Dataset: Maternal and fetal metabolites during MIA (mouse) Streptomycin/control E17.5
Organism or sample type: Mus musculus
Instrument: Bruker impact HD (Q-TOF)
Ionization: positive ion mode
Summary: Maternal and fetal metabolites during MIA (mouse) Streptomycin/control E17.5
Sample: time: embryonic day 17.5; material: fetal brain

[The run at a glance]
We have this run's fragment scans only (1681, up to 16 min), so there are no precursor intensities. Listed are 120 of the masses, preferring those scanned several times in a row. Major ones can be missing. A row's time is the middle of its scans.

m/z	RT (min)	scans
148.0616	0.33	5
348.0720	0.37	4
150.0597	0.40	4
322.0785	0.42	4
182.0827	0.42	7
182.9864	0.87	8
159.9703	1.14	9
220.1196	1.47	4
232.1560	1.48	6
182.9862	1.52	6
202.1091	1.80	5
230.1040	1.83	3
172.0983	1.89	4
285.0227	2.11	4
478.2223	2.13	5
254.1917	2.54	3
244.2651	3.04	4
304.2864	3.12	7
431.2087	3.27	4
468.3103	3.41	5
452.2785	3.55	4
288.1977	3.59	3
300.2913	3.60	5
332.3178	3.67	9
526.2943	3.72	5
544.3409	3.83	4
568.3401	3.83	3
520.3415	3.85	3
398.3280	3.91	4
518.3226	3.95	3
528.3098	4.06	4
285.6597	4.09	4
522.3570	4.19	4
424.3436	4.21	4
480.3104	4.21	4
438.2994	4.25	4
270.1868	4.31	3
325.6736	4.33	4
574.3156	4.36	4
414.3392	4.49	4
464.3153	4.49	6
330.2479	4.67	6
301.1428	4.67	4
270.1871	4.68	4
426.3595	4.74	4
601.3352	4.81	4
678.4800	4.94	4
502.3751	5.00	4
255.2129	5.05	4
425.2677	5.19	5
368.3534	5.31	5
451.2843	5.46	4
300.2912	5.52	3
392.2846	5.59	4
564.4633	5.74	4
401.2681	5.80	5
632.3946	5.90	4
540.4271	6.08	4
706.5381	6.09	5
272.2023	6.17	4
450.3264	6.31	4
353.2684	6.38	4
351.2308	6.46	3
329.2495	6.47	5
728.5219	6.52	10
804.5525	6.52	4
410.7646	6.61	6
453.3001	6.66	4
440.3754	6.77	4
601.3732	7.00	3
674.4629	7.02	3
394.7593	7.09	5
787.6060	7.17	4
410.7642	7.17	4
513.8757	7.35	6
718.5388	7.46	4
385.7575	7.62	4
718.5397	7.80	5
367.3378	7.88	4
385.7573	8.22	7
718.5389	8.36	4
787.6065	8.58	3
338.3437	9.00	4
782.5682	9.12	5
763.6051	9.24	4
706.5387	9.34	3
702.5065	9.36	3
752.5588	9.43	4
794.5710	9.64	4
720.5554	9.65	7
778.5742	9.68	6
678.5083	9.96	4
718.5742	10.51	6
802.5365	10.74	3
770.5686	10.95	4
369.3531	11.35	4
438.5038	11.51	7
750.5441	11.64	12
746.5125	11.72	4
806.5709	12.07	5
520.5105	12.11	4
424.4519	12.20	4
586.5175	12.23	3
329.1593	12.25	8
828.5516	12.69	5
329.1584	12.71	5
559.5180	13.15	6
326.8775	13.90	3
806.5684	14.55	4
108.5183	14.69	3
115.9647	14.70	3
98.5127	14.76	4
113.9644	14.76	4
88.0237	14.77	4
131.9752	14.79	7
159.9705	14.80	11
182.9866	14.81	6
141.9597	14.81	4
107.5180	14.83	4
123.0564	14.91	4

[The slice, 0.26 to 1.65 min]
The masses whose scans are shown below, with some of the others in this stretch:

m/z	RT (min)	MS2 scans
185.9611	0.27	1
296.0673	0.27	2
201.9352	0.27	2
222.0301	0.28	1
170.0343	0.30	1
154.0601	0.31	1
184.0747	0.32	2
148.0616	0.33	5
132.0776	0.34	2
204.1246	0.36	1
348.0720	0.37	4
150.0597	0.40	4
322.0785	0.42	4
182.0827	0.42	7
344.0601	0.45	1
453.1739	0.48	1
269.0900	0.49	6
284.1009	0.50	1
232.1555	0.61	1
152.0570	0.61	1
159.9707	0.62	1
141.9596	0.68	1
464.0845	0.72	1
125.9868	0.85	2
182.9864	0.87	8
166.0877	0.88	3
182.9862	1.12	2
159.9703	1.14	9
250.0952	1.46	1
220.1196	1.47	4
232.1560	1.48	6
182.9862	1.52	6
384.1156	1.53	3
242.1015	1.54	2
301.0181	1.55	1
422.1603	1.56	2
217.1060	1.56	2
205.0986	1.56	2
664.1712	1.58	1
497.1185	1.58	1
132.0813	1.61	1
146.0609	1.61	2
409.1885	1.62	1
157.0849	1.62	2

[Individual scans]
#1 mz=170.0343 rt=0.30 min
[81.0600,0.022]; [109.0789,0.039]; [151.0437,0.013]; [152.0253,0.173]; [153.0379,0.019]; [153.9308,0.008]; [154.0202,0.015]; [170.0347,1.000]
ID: Ion formula probably C4H9KN3O2+. This ion alone may not settle the call.

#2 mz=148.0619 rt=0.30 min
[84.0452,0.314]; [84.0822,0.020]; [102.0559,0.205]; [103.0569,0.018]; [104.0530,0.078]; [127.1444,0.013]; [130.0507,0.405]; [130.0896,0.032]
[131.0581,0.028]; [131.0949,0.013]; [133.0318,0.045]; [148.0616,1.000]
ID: Level 2: glutamic acid | C5H9NO4 | [M+H]+ | NC(CCC(=O)O)C(=O)O. (Carboxylic acids and derivatives).
Annotated peaks:
148.0616 = C5H10NO4+ (precursor)
130.0507 = C5H8NO3+ (loss of H2O)
102.0559 = C4H8NO2+ (loss of CH2O2)
84.0452 = C4H6NO+ (loss of CH2O2 + H2O)

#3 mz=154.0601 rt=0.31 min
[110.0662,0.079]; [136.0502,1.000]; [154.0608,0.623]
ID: [M+Na]+ of C4H9N3O2, probably Creatine, CN(CC(=O)O)C(=N)N. Confidence 0.82. Likely class: Carboxylic acids and derivatives. This ion alone may not settle the call.
Annotated peaks:
154.0608 = C4H9N3NaO2+ (precursor)
136.0502 = C4H7N3NaO+ (loss of H2O)

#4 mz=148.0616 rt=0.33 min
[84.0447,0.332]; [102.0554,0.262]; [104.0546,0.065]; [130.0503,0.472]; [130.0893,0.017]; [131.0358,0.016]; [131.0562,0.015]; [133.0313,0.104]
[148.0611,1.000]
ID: [M+H]+ of C5H9NO4: glutamic acid, NC(CCC(=O)O)C(=O)O. Confidence 0.95. Likely class: Carboxylic acids and derivatives.
Annotated peaks:
148.0611 = C5H10NO4+ (precursor)
130.0503 = C5H8NO3+ (loss of H2O)
102.0554 = C4H8NO2+ (loss of CH2O2)
84.0447 = C4H6NO+ (loss of CH2O2 + H2O)
Possible structures for C5H9NO4 [M+H]+ (probability):
glutamic acid, NC(CCC(=O)O)C(=O)O (0.95)
something else (0.05)

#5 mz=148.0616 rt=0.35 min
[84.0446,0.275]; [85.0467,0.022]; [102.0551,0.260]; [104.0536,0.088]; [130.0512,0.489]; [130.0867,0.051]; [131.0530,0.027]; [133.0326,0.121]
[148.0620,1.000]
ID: [M+H]+ of C5H9NO4: glutamic acid, NC(CCC(=O)O)C(=O)O. Confidence 0.95. Likely class: Carboxylic acids and derivatives.
Annotated peaks:
148.0620 = C5H10NO4+ (precursor)
130.0512 = C5H8NO3+ (loss of H2O)
102.0551 = C4H8NO2+ (loss of CH2O2)
84.0446 = C4H6NO+ (loss of CH2O2 + H2O)
Possible structures for C5H9NO4 [M+H]+ (probability):
glutamic acid, NC(CCC(=O)O)C(=O)O (0.95)
something else (0.05)

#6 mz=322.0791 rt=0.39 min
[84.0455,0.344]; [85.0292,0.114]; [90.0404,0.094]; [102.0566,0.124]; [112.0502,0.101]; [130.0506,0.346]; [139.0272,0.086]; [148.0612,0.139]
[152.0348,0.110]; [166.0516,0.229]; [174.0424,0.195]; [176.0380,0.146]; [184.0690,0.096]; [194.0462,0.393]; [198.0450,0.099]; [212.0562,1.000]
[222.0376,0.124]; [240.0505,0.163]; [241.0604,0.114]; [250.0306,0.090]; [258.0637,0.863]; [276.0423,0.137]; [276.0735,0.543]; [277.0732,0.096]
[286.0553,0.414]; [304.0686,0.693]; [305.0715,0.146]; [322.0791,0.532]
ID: Ion C11H16NO10+, likely [M+H]+ of C11H15NO10; structure open. Confidence 0.94. Likely class: Carboxylic acids and derivatives.
Annotated peaks:
322.0791 = C11H16NO10+ (precursor)
304.0686 = C11H14NO9+ (loss of H2O)
286.0553 = C11H12NO8+ (loss of 2 H2O)
276.0735 = C10H14NO8+ (loss of CH2O2)
258.0637 = C10H12NO7+ (loss of CH2O2 + H2O)
240.0505 = C10H10NO6+
212.0562 = C9H10NO5+
194.0462 = C9H8NO4+
166.0516 = C8H8NO3+
152.0348 = C7H6NO3+
148.0612 = C5H10NO4+
130.0506 = C5H8NO3+
102.0566 = C4H8NO2+
85.0292 = C4H5O2+
84.0455 = C4H6NO+
Possible structures for C11H15NO10 [M+H]+ (probability):
O=C(O)CCC(NC(=O)CC(O)(CC(=O)O)C(=O)O)C(=O)O (0.37)
O=C(O)CCC(NC(=O)C(O)(CC(=O)O)CC(=O)O)C(=O)O (0.11)
NC(CCC(=O)O)C(=O)OC(CC(=O)O)(CC(=O)O)C(=O)O (0.06)
something else (0.46)

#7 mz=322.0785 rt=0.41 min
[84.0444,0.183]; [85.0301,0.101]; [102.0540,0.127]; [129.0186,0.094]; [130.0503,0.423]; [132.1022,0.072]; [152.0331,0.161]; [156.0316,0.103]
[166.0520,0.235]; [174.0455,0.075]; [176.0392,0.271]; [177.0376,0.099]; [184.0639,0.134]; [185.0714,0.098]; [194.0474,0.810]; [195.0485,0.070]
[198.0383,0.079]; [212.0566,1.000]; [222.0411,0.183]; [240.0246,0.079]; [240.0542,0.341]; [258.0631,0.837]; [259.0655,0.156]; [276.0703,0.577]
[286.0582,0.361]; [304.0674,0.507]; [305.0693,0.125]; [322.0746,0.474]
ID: Ion C11H16NO10+, likely [M+H]+ of C11H15NO10; structure open. Confidence 0.96. Likely class: Carboxylic acids and derivatives.
Annotated peaks:
322.0746 = C11H16NO10+ (precursor)
304.0674 = C11H14NO9+ (loss of H2O)
286.0582 = C11H12NO8+ (loss of 2 H2O)
276.0703 = C10H14NO8+ (loss of CH2O2)
258.0631 = C10H12NO7+ (loss of CH2O2 + H2O)
222.0411 = C10H8NO5+
212.0566 = C9H10NO5+
194.0474 = C9H8NO4+
166.0520 = C8H8NO3+
130.0503 = C5H8NO3+
129.0186 = C5H5O4+
102.0540 = C4H8NO2+
85.0301 = C4H5O2+
84.0444 = C4H6NO+
Possible structures for C11H15NO10 [M+H]+ (probability):
O=C(O)CCC(NC(=O)CC(O)(CC(=O)O)C(=O)O)C(=O)O (0.37)
O=C(O)CCC(NC(=O)C(O)(CC(=O)O)CC(=O)O)C(=O)O (0.11)
NC(CCC(=O)O)C(=O)OC(CC(=O)O)(CC(=O)O)C(=O)O (0.06)
something else (0.46)

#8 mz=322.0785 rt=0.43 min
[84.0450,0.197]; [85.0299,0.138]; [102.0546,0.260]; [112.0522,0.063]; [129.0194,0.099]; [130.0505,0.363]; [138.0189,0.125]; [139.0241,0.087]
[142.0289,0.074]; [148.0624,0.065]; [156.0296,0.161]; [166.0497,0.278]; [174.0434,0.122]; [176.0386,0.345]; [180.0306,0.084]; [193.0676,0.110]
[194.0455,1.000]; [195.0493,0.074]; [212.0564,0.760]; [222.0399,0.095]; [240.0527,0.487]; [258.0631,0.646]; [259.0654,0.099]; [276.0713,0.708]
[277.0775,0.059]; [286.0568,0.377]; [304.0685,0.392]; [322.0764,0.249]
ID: Ion C11H16NO10+, likely [M+H]+ of C11H15NO10; structure open. Confidence 0.97. Likely class: Carboxylic acids and derivatives.
Annotated peaks:
322.0764 = C11H16NO10+ (precursor)
304.0685 = C11H14NO9+ (loss of H2O)
286.0568 = C11H12NO8+ (loss of 2 H2O)
276.0713 = C10H14NO8+ (loss of CH2O2)
258.0631 = C10H12NO7+ (loss of CH2O2 + H2O)
240.0527 = C10H10NO6+
222.0399 = C10H8NO5+
212.0564 = C9H10NO5+
194.0455 = C9H8NO4+
180.0306 = C8H6NO4+
166.0497 = C8H8NO3+
156.0296 = C6H6NO4+
148.0624 = C5H10NO4+
139.0241 = C3H7O6+
138.0189 = C6H4NO3+
130.0505 = C5H8NO3+
129.0194 = C5H5O4+
102.0546 = C4H8NO2+
85.0299 = C4H5O2+
84.0450 = C4H6NO+
Possible structures for C11H15NO10 [M+H]+ (probability):
O=C(O)CCC(NC(=O)CC(O)(CC(=O)O)C(=O)O)C(=O)O (0.37)
O=C(O)CCC(NC(=O)C(O)(CC(=O)O)CC(=O)O)C(=O)O (0.11)
NC(CCC(=O)O)C(=O)OC(CC(=O)O)(CC(=O)O)C(=O)O (0.06)
something else (0.46)

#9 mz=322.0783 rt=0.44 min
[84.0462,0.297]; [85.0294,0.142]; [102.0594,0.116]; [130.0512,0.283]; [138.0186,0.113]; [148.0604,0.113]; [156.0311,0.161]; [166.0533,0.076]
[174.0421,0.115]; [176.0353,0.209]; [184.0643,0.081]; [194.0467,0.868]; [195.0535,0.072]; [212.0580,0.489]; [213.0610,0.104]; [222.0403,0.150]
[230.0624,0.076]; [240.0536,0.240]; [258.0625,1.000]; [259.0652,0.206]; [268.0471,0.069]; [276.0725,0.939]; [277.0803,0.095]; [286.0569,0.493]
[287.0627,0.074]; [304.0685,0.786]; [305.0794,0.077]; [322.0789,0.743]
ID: Ion C11H16NO10+, likely [M+H]+ of C11H15NO10; structure open. Confidence 0.96. Likely class: Carboxylic acids and derivatives.
Annotated peaks:
322.0789 = C11H16NO10+ (precursor)
304.0685 = C11H14NO9+ (loss of H2O)
286.0569 = C11H12NO8+ (loss of 2 H2O)
276.0725 = C10H14NO8+ (loss of CH2O2)
268.0471 = C11H10NO7+ (loss of 3 H2O)
258.0625 = C10H12NO7+ (loss of CH2O2 + H2O)
240.0536 = C10H10NO6+
222.0403 = C10H8NO5+
212.0580 = C9H10NO5+
194.0467 = C9H8NO4+
176.0353 = C9H6NO3+
174.0421 = C6H8NO5+
156.0311 = C6H6NO4+
148.0604 = C5H10NO4+
138.0186 = C6H4NO3+
130.0512 = C5H8NO3+
85.0294 = C4H5O2+
84.0462 = C4H6NO+
Possible structures for C11H15NO10 [M+H]+ (probability):
O=C(O)CCC(NC(=O)CC(O)(CC(=O)O)C(=O)O)C(=O)O (0.37)
O=C(O)CCC(NC(=O)C(O)(CC(=O)O)CC(=O)O)C(=O)O (0.11)
NC(CCC(=O)O)C(=O)OC(CC(=O)O)(CC(=O)O)C(=O)O (0.06)
something else (0.46)

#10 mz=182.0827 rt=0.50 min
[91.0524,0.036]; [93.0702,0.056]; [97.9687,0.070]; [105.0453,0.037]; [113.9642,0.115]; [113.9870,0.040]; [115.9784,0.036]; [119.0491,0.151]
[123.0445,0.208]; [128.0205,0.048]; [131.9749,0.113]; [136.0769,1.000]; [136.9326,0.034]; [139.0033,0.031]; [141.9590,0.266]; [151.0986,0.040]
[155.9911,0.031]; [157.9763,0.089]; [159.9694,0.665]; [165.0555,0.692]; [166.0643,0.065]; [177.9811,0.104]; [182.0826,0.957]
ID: [M+H]+ of C9H11NO3: Tyrosine, NC(Cc1ccc(O)cc1)C(=O)O. Confidence 0.93. Likely class: Carboxylic acids and derivatives.
Annotated peaks:
182.0826 = C9H12NO3+ (precursor)
165.0555 = C9H9O3+ (loss of NH3)
136.0769 = C8H10NO+ tyrosine immonium
123.0445 = C7H7O2+ (loss of C2H5NO)
119.0491 = C8H7O+ (loss of CH5NO2)
93.0702 = C7H9+ (loss of C2H3NO3)
Possible structures for C9H11NO3 [M+H]+ (probability):
Tyrosine, NC(Cc1ccc(O)cc1)C(=O)O (0.93)
something else (0.07)

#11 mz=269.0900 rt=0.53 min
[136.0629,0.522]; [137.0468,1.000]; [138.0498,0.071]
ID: [M+H]+ of C10H12N4O5: Inosine, O=c1nc[nH]c2c1ncn2C1OC(CO)C(O)C1O. Confidence 0.91. Likely class: Purine nucleosides.
Annotated peaks:
137.0468 = C5H5N4O+ (piece *n1cnc2c(=O)nc[nH]c21)
Possible structures for C10H12N4O5 [M+H]+ (probability):
Inosine, O=c1nc[nH]c2c1ncn2C1OC(CO)C(O)C1O (0.91)
something else (0.09)

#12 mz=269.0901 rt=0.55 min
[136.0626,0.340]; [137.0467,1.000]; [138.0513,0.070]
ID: [M+H]+ of C10H12N4O5: Inosine, O=c1nc[nH]c2c1ncn2C1OC(CO)C(O)C1O. Confidence 0.91. Likely class: Purine nucleosides.
Annotated peaks:
137.0467 = C5H5N4O+ (piece *n1cnc2c(=O)nc[nH]c21)
136.0626 = C4H10NO4+
Possible structures for C10H12N4O5 [M+H]+ (probability):
Inosine, O=c1nc[nH]c2c1ncn2C1OC(CO)C(O)C1O (0.91)
something else (0.09)

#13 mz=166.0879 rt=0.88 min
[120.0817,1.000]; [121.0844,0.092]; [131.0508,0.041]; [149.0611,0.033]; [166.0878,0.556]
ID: [M+H]+ of C9H11NO2: Phenylalanine, NC(Cc1ccccc1)C(=O)O. Confidence 0.93. Likely class: Carboxylic acids and derivatives.
Annotated peaks:
166.0878 = C9H12NO2+ (precursor)
131.0508 = C9H7O+ (loss of H2O + NH3)
120.0817 = C8H10N+ phenylalanine immonium
Possible structures for C9H11NO2 [M+H]+ (probability):
Phenylalanine, NC(Cc1ccccc1)C(=O)O (0.93)
something else (0.07)

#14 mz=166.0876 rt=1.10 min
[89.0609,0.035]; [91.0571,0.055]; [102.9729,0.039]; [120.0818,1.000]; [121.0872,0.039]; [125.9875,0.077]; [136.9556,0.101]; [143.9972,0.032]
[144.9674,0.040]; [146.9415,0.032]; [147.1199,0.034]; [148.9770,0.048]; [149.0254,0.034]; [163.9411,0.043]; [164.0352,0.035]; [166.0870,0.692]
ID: Ion C9H12NO2+, likely [M+H]+ of C9H11NO2; structure open. Confidence 0.92.
Annotated peaks:
166.0870 = C9H12NO2+ (precursor)
120.0818 = C8H10N+ (loss of CH2O2)

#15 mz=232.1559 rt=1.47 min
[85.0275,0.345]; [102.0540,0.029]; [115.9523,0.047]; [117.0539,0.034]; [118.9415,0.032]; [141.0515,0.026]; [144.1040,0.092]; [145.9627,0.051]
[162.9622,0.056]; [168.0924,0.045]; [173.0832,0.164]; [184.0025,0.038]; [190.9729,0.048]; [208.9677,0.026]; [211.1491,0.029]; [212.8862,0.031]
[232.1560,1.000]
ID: CAR 4:0, C11H21NO4, [M+H]+; acylcarnitine by its class-specific fragments.
Annotated peaks:
232.1560 = C11H22NO4+ (precursor)
173.0832 = C8H13O4+ (loss of C3H9N)
144.1040 = C7H14NO2+ (loss of C4H8O2)
117.0539 = C5H9O3+
102.0540 = C4H8NO2+
85.0275 = C4H5O2+

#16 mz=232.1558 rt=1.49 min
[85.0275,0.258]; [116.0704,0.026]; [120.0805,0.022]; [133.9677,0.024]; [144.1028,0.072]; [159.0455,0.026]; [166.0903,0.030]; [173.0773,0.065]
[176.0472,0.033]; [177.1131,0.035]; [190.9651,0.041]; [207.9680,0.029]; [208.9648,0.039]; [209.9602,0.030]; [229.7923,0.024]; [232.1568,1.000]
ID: The ion is C11H22NO4+. Confidence 0.91.
Annotated peaks:
232.1568 = C11H22NO4+ (precursor)
177.1131 = C8H17O4+ (loss of C3H5N)
144.1028 = C7H14NO2+ (loss of C4H8O2)
120.0805 = C8H10N+
116.0704 = C5H10NO2+
85.0275 = C4H5O2+

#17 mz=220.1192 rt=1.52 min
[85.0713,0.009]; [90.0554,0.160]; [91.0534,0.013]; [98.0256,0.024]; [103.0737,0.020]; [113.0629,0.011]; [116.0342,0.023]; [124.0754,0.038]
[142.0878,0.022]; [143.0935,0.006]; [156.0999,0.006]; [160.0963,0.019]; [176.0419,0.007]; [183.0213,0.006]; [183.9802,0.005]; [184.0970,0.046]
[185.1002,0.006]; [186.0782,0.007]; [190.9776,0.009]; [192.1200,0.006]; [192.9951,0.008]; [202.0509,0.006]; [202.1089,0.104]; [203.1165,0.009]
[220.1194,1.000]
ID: Formula C9H17NO5, ion [M+H]+. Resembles pantothenic acid (CC(C)(CO)C(O)C(=O)NCCC(=O)O) but not peak for peak; possibly an isomer. Compound class: Organooxygen compounds.
Annotated peaks:
220.1194 = C9H18NO5+ (precursor)
202.1089 = C9H16NO4+ (loss of H2O)
184.0970 = C9H14NO3+ (loss of 2 H2O)
160.0963 = C7H14NO3+ (loss of C2H4O2)
142.0878 = C7H12NO2+ (loss of C2H6O3)
124.0754 = C7H10NO+
116.0342 = C4H6NO3+
98.0256 = C4H4NO2+
90.0554 = C3H8NO2+

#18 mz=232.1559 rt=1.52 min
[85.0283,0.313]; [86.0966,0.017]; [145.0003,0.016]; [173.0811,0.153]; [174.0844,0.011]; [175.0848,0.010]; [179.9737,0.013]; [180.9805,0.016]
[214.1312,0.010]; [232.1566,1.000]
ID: [M+H]+ of CAR 4:0, C11H21NO4; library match, given at the level the spectrum supports. (acylcarnitine).
Annotated peaks:
232.1566 = C11H22NO4+ (precursor)
173.0811 = C8H13O4+ (loss of C3H9N)
85.0283 = C4H5O2+

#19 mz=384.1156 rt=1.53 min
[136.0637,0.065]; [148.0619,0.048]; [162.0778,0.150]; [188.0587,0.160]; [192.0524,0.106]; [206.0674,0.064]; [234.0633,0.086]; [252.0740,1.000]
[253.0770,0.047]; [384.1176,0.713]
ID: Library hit: S-N6-succinyladenosine; C14H17N5O8; [M+H]+; O=C(O)CC(Nc1ncnc2c1ncn2C1OC(CO)C(O)C1O)C(=O)O. Class: Nucleosides, nucleotides, and analogues / Purine nucleosides.
Annotated peaks:
384.1176 = C14H18N5O8+ (precursor)
252.0740 = C9H10N5O4+ (piece *n1cnc2c(NC(CC(=O)O)C(=O)O)ncnc21)
188.0587 = C8H6N5O+

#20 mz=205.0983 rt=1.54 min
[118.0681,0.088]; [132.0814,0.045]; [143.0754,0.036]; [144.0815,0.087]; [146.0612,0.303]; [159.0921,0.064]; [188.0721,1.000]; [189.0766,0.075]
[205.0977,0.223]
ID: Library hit: Tryptophan; C11H12N2O2; [M+H]+; NC(Cc1c[nH]c2ccccc12)C(=O)O. The isomer O=C(O)CNCc1c[nH]c2ccccc12 fits about as well. Belongs to Indoles and derivatives.
Annotated peaks:
205.0977 = C11H13N2O2+ (precursor)
188.0721 = C11H10NO2+ (loss of NH3)
159.0921 = C10H11N2+ (loss of CH2O2)
146.0612 = C9H8NO+ (loss of C2H5NO)
144.0815 = C10H10N+ (loss of CH3NO2)
132.0814 = C9H10N+ (loss of C2H3NO2)

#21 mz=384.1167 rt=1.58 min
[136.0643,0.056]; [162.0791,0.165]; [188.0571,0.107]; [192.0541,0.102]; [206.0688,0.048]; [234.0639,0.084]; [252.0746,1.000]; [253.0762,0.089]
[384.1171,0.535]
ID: [M+H]+, C14H17N5O8, O=C(O)CC(Nc1ncnc2c1ncn2C1OC(CO)C(O)C1O)C(=O)O, S-N6-succinyladenosine [level 2]. (Nucleosides, nucleotides, and analogues / Purine nucleosides).
Annotated peaks:
384.1171 = C14H18N5O8+ (precursor)
252.0746 = C9H10N5O4+ (piece *n1cnc2c(NC(CC(=O)O)C(=O)O)ncnc21)
162.0791 = C7H8N5+

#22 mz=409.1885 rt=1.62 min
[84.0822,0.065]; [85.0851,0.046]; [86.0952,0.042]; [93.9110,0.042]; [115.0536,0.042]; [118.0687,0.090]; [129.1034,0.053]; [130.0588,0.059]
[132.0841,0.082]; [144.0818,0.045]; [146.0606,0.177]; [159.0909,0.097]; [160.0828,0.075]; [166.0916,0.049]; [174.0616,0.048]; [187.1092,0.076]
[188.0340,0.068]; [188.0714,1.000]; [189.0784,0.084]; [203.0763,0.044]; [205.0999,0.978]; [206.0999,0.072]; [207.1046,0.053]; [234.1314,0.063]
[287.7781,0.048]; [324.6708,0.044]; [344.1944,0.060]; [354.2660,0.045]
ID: Appears at about the same time as scan 20, and the two masses fit one molecule, C11H12N2O2, as [M+H]+ there and [2M+H]+ here. That would make the ion C22H25N4O4+.
Annotated peaks:
205.0999 = C11H13N2O2+
189.0784 = C9H9N4O+
188.0714 = C11H10NO2+
188.0340 = C10H6NO3+
187.1092 = C8H15N2O3+
159.0909 = C10H11N2+
146.0606 = C9H8NO+
144.0818 = C10H10N+
129.1034 = C6H13N2O+
115.0536 = C9H7+
84.0822 = C5H10N+

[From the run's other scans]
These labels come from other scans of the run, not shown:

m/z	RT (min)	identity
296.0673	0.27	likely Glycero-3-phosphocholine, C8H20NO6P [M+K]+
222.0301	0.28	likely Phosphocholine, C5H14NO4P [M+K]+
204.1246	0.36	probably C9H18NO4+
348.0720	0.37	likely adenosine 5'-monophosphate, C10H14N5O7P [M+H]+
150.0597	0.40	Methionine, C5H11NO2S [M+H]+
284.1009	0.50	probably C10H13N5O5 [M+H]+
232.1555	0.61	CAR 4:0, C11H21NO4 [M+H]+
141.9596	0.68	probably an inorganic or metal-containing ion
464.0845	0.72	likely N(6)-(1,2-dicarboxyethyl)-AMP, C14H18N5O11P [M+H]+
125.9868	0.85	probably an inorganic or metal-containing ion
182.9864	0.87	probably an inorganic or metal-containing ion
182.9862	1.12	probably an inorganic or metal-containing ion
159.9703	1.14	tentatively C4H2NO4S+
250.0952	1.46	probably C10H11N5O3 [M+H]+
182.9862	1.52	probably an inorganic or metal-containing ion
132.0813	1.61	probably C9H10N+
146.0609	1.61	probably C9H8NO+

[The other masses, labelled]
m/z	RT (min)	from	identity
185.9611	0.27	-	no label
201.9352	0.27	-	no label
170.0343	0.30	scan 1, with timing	probably [M+K]+ of the molecule that gives 154.0601 (likely Creatine)
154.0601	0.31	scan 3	likely Creatine, C4H9N3O2 [M+Na]+
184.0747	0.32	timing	probably [M+H]+ of the molecule that gives 222.0301 (likely Phosphocholine)
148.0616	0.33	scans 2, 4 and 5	putatively glutamic acid, C5H9NO4 [M+H]+
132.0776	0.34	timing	probably [M+H]+ of the molecule that gives 154.0601 (likely Creatine)
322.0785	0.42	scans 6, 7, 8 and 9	probably C11H15NO10 [M+H]+
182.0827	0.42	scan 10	Tyrosine, C9H11NO3 [M+H]+
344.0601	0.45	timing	probably [M+Na]+ of the molecule that gives 322.0785 (C11H15NO10)
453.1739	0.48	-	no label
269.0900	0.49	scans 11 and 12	Inosine, C10H12N4O5 [M+H]+
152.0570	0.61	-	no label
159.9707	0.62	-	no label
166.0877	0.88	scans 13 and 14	Phenylalanine, C9H11NO2 [M+H]+
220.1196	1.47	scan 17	tentatively pantothenic acid or an isomer, C9H17NO5 [M+H]+
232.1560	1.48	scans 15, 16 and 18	CAR 4:0, C11H21NO4 [M+H]+
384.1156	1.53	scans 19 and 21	putatively S-N6-succinyladenosine, C14H17N5O8 [M+H]+
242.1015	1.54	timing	probably [M+Na]+ of the molecule that gives 220.1196 (tentatively pantothenic acid or an isomer)
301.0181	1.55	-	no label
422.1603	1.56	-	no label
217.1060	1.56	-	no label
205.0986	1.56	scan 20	putatively Tryptophan or an isomer, C11H12N2O2 [M+H]+
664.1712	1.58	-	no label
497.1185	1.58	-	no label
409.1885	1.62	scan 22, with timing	probably [2M+H]+ of the molecule that gives 205.0986 (putatively Tryptophan or an isomer)
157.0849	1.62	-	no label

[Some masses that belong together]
- At 0.28 min, 2 masses probably come from one molecule, likely Phosphocholine (C5H14NO4P): 222.0301 [M+K]+ and 184.0747 [M+H]+.
- At 0.31 min, 3 masses probably come from one molecule, likely Creatine (C4H9N3O2): 154.0601 [M+Na]+, 132.0776 [M+H]+ and 170.0343 [M+K]+.
- At 0.42 min, 2 masses probably come from one molecule, C11H15NO10: 322.0785 [M+H]+ and 344.0601 [M+Na]+.
- At 1.47 min, 2 masses probably come from one molecule, tentatively pantothenic acid or an isomer (C9H17NO5): 220.1196 [M+H]+ and 242.1015 [M+Na]+.
- At 1.56 min, 2 masses probably come from one molecule, putatively Tryptophan or an isomer (C11H12N2O2): 205.0986 [M+H]+ and 409.1885 [2M+H]+.